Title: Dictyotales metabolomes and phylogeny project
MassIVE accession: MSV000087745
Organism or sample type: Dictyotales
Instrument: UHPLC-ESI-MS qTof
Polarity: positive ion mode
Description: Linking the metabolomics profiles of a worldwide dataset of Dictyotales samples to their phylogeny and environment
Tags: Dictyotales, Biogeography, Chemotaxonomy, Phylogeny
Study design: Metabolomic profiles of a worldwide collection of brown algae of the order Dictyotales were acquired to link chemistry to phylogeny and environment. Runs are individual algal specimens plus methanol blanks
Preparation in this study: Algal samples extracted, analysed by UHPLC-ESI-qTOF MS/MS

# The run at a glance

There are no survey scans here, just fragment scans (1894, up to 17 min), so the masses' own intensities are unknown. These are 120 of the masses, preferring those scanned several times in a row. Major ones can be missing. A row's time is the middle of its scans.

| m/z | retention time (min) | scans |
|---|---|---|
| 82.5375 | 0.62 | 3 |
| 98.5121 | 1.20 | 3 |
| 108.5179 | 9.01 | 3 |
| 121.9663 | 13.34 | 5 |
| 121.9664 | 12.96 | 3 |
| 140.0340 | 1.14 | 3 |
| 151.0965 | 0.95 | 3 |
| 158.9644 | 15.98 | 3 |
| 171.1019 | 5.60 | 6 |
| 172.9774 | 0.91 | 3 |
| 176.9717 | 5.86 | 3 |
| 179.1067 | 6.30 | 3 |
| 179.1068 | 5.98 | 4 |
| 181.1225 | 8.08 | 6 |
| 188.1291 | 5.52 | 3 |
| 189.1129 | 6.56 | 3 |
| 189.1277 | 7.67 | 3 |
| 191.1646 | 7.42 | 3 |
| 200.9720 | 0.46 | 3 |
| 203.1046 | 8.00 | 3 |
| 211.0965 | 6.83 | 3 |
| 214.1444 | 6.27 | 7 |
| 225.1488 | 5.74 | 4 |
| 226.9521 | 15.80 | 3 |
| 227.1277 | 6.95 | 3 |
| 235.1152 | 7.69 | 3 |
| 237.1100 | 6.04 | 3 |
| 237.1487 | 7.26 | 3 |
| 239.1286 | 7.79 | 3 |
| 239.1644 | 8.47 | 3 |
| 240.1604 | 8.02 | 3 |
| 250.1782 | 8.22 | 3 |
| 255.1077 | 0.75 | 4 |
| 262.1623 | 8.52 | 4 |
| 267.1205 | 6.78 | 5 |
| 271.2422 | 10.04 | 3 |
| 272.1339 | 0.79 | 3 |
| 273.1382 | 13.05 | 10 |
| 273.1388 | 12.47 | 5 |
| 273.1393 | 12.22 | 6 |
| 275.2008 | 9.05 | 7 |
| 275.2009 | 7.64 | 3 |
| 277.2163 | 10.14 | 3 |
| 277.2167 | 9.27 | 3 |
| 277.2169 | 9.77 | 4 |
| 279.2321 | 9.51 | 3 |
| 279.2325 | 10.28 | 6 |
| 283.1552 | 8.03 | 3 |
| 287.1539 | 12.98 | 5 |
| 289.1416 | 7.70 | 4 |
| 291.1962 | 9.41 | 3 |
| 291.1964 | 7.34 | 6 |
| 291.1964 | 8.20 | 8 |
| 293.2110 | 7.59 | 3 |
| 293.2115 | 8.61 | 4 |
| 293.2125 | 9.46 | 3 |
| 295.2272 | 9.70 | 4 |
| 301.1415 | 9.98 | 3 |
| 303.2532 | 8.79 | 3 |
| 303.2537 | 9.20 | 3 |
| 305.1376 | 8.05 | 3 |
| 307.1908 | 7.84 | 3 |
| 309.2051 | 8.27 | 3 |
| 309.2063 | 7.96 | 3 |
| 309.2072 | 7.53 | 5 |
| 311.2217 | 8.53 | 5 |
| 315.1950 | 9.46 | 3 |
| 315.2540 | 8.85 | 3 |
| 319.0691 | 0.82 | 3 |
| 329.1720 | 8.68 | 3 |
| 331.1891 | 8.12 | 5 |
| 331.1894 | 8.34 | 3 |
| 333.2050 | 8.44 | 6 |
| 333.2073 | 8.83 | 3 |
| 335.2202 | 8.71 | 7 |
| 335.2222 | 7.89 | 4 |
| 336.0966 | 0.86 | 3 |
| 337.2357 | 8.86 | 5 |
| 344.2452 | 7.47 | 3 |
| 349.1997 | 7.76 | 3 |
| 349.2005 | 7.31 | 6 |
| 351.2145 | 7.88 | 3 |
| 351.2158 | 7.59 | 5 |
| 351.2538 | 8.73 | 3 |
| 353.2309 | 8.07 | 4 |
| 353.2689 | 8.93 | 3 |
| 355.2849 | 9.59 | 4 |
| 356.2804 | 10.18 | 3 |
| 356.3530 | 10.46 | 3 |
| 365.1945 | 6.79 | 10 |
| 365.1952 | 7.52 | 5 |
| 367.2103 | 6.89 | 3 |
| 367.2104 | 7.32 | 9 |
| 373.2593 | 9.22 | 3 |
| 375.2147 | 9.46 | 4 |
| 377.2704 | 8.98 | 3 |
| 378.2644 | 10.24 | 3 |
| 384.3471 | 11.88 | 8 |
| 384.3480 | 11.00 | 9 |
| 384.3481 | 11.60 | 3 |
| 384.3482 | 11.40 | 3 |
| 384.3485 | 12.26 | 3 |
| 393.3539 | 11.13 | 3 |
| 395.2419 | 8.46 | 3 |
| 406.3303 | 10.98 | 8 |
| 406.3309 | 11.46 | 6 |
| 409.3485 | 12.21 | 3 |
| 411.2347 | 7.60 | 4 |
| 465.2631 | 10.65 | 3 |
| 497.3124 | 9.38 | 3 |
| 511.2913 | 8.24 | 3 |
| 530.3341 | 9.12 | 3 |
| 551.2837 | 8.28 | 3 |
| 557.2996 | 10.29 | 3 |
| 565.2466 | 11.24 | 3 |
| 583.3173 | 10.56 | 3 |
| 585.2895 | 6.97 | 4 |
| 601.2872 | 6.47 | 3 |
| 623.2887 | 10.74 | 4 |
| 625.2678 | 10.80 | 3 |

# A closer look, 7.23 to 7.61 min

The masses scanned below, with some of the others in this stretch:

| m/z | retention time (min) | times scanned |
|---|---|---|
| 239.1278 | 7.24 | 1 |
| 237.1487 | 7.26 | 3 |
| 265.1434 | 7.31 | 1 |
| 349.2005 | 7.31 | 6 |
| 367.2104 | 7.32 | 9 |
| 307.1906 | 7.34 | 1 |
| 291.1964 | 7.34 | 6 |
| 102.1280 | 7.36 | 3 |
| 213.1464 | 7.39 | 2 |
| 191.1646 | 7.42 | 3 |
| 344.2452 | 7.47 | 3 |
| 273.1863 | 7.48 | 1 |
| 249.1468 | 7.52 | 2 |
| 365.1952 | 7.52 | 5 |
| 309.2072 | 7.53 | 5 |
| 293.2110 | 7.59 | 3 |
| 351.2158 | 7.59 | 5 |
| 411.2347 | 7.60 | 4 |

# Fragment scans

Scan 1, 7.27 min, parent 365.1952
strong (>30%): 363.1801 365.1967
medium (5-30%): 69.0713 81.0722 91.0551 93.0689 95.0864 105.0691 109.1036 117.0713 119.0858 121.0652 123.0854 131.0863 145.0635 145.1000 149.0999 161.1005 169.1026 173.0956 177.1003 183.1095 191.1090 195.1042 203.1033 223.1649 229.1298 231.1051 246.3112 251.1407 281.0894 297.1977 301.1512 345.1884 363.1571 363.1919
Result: Ion formula probably C20H29O6+.

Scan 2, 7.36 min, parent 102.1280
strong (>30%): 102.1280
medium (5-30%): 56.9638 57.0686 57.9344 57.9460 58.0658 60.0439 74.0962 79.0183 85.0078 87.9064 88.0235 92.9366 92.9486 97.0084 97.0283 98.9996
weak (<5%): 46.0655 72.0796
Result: Likely formula C6H15N ([M+H]+, ion C6H16N+).

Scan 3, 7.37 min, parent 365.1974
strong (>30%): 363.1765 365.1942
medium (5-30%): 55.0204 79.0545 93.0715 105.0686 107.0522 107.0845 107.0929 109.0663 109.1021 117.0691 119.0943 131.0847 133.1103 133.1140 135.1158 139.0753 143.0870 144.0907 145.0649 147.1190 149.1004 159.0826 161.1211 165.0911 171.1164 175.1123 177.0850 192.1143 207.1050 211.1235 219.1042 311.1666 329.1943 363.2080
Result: Ion formula probably C20H29O6+. A better scan would help confirm this.

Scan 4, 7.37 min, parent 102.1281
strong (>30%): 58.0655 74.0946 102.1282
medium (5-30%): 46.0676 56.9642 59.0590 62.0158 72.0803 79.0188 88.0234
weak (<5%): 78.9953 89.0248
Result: [M+H]+ of C6H15N; best candidate, uncertain: Triethylamine, CCN(CC)CC.

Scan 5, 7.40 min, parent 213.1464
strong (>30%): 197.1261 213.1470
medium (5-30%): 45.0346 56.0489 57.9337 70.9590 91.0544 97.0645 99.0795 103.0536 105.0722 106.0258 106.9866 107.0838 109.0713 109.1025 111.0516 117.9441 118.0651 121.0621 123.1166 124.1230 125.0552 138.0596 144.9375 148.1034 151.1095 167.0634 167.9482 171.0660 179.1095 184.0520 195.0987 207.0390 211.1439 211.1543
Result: Ion formula probably C10H22NaO3+. Another ion of the same compound would help confirm this.

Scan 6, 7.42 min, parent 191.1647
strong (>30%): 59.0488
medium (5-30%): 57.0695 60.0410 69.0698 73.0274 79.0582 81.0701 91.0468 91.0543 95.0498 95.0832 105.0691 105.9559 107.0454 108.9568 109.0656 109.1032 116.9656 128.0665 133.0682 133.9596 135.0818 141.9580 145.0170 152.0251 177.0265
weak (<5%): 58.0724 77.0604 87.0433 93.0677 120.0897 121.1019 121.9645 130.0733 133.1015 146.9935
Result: Likely formula C10H22O3 ([M+H]+, ion C10H23O3+).
Peaks:
  121.1019 C9H13+
  87.0433 C4H7O2+
  81.0701 C6H9+
  77.0604 C3H9O2+ loss of C7H14O
  69.0698 C5H9+
  59.0488 C3H7O+ loss of C7H16O2
  57.0695 C4H9+ loss of C6H14O3

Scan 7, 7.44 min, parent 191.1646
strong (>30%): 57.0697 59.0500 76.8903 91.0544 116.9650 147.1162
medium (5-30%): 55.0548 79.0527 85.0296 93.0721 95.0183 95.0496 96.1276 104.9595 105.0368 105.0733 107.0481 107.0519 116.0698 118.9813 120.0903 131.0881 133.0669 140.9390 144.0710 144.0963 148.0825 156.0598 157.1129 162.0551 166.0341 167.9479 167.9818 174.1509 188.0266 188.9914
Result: Ion formula probably C10H23O3+. A better scan would help confirm this. Much of the strong signal is not assigned to this ion.

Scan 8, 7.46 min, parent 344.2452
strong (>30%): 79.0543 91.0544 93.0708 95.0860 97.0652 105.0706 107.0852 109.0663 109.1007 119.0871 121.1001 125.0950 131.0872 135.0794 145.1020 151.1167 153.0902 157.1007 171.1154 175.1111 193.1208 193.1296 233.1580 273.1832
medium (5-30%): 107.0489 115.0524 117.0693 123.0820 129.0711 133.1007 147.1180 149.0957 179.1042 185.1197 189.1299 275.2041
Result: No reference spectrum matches. Formula: undetermined. By mass alone: 133.1007 C10H13+, 117.0693 C9H9+, 109.1007 C8H13+, 107.0852 C8H11+, 105.0706 C8H9+, 97.0652 C6H9O+, 95.0860 C7H11+, 91.0544 C7H7+, 79.0543 C6H7+. Often a marker: 91.0544 (benzyl or tropylium); isomers are possible.

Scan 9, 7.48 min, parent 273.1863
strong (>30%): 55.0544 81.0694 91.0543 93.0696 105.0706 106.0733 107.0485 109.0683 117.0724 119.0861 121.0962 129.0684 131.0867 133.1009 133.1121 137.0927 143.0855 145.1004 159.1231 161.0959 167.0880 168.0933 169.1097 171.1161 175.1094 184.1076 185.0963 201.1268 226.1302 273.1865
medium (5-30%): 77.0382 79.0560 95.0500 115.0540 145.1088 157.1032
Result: Ion formula probably C18H25O2+. Another ion of the same compound would help confirm this.

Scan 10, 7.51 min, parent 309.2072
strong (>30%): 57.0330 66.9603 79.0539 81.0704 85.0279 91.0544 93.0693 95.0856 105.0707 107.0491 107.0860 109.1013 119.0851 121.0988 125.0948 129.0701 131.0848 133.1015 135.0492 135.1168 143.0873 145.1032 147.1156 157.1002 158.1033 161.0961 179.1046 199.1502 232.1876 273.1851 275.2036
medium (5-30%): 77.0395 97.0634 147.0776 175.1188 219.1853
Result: The ion is C18H29O4+. A better scan would help confirm this.
Peaks:
  273.1851 C18H25O2+ loss of 2 H2O
  161.0961 C11H13O+ loss of C7H16O3
  135.1168 C10H15+ loss of C8H14O4
  133.1015 C10H13+ loss of C8H16O4
  131.0848 C10H11+ loss of C8H18O4
  129.0701 C10H9+
  119.0851 C9H11+ loss of C9H18O4
  109.1013 C8H13+
  107.0860 C8H11+
  107.0491 C7H7O+
  105.0707 C8H9+
  95.0856 C7H11+
  93.0693 C7H9+
  91.0544 C7H7+
  85.0279 C4H5O2+
  81.0704 C6H9+
  79.0539 C6H7+
  77.0395 C6H5+
  57.0330 C3H5O+

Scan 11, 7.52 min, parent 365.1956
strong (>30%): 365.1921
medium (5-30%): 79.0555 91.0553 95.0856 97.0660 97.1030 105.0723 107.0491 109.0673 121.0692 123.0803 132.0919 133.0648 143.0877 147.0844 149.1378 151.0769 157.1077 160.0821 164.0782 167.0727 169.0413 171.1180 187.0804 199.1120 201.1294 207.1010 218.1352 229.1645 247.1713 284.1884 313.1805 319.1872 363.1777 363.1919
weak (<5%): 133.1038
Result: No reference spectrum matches. Formula: undetermined. By mass alone: 123.0803 C8H11O+, 107.0491 C7H7O+, 95.0856 C7H11+.

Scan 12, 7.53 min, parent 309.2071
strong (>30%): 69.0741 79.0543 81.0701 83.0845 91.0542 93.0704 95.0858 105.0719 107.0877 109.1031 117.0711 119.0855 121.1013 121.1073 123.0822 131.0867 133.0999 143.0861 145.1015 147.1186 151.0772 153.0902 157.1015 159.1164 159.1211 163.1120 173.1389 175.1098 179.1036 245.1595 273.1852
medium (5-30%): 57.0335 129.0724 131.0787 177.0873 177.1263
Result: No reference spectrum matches. Tentative formulas, best first: C18H29O4+, score 0.09. Losses from the precursor: 2 H2O to 273.1852. By mass alone: 163.1120 C11H15O+, 159.1164 C12H15+, 145.1015 C11H13+, 121.1013 C9H13+, 119.0855 C9H11+, 95.0858 C7H11+, 93.0704 C7H9+, 91.0542 C7H7+, 81.0701 C6H9+, 79.0543 C6H7+, 57.0335 C3H5O+. Often a marker: 91.0542 (benzyl or tropylium); isomers are possible.

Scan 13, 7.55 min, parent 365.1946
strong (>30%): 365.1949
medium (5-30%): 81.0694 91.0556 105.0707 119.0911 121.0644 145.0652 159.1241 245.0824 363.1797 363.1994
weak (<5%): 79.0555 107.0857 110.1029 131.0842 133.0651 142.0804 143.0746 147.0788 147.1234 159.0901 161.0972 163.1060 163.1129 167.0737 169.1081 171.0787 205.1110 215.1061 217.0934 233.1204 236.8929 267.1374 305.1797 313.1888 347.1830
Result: The ion is C20H29O6+. A better scan would help confirm this.

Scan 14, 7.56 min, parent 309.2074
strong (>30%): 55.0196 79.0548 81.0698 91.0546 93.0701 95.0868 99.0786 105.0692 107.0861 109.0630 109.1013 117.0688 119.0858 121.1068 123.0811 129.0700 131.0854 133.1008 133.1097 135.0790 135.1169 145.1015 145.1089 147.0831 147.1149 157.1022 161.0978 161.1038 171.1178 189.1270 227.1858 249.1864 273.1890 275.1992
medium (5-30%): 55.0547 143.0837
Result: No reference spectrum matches. Tentative formulas, best first: C19H25N4+, score 0.14; C18H29O4+, score 0.09. Losses from the precursor: C2H4O2 to 249.1864. By mass alone: 145.1015 C11H13+, 135.1169 C10H15+, 133.1008 C10H13+, 131.0854 C10H11+, 123.0811 C8H11O+, 119.0858 C9H11+, 109.1013 C8H13+, 107.0861 C8H11+, 93.0701 C7H9+, 91.0546 C7H7+, 81.0698 C6H9+, 79.0548 C6H7+, 55.0547 C4H7+. Often a marker: 91.0546 (benzyl or tropylium); isomers are possible.

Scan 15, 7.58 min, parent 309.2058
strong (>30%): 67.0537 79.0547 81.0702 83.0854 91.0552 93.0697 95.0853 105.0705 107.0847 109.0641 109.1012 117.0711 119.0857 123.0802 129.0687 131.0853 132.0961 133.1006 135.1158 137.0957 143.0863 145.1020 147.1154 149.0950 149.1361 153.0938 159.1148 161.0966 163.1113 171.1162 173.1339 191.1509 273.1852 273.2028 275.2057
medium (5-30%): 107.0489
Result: The ion is C18H29O4+.
Peaks:
  273.1852 C18H25O2+ loss of 2 H2O
  163.1113 C11H15O+ loss of C7H14O3
  161.0966 C11H13O+ loss of C7H16O3
  145.1020 C11H13+ loss of C7H16O4
  143.0863 C11H11+
  137.0957 C9H13O+ loss of C9H16O3
  133.1006 C10H13+ loss of C8H16O4
  131.0853 C10H11+ loss of C8H18O4
  123.0802 C8H11O+ loss of C10H18O3
  119.0857 C9H11+ loss of C9H18O4
  109.1012 C8H13+
  109.0641 C7H9O+
  107.0847 C8H11+
  107.0489 C7H7O+
  105.0705 C8H9+
  95.0853 C7H11+
  93.0697 C7H9+
  91.0552 C7H7+
  83.0854 C6H11+
  81.0702 C6H9+
  79.0547 C6H7+
  67.0537 C5H7+

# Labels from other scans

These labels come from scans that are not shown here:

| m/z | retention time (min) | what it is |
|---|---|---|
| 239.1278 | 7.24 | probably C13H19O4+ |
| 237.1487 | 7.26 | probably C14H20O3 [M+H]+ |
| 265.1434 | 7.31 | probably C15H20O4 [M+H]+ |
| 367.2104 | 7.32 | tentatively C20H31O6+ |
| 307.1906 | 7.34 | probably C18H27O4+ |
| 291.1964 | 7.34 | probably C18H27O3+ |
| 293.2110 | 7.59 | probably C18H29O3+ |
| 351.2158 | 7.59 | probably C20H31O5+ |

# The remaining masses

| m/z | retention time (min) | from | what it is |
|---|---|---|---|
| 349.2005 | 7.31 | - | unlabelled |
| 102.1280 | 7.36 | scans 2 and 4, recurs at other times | tentatively Triethylamine, C6H15N [M+H]+, usually a lab contaminant (perhaps background, or a peak's tail) |
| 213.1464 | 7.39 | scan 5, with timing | probably [M+Na]+ of the molecule that gives 191.1646 (C10H22O3) |
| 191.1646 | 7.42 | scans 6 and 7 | probably C10H22O3 [M+H]+ |
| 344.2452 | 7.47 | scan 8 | unlabelled |
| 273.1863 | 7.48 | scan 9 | tentatively C18H25O2+ |
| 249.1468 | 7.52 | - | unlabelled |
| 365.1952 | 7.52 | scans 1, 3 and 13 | tentatively C20H29O6+ |
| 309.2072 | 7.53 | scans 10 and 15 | probably C18H29O4+ |
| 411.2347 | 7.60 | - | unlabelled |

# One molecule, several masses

- At 7.42 min, 2 masses probably come from one molecule, C10H22O3: 191.1646 [M+H]+ and 213.1464 [M+Na]+.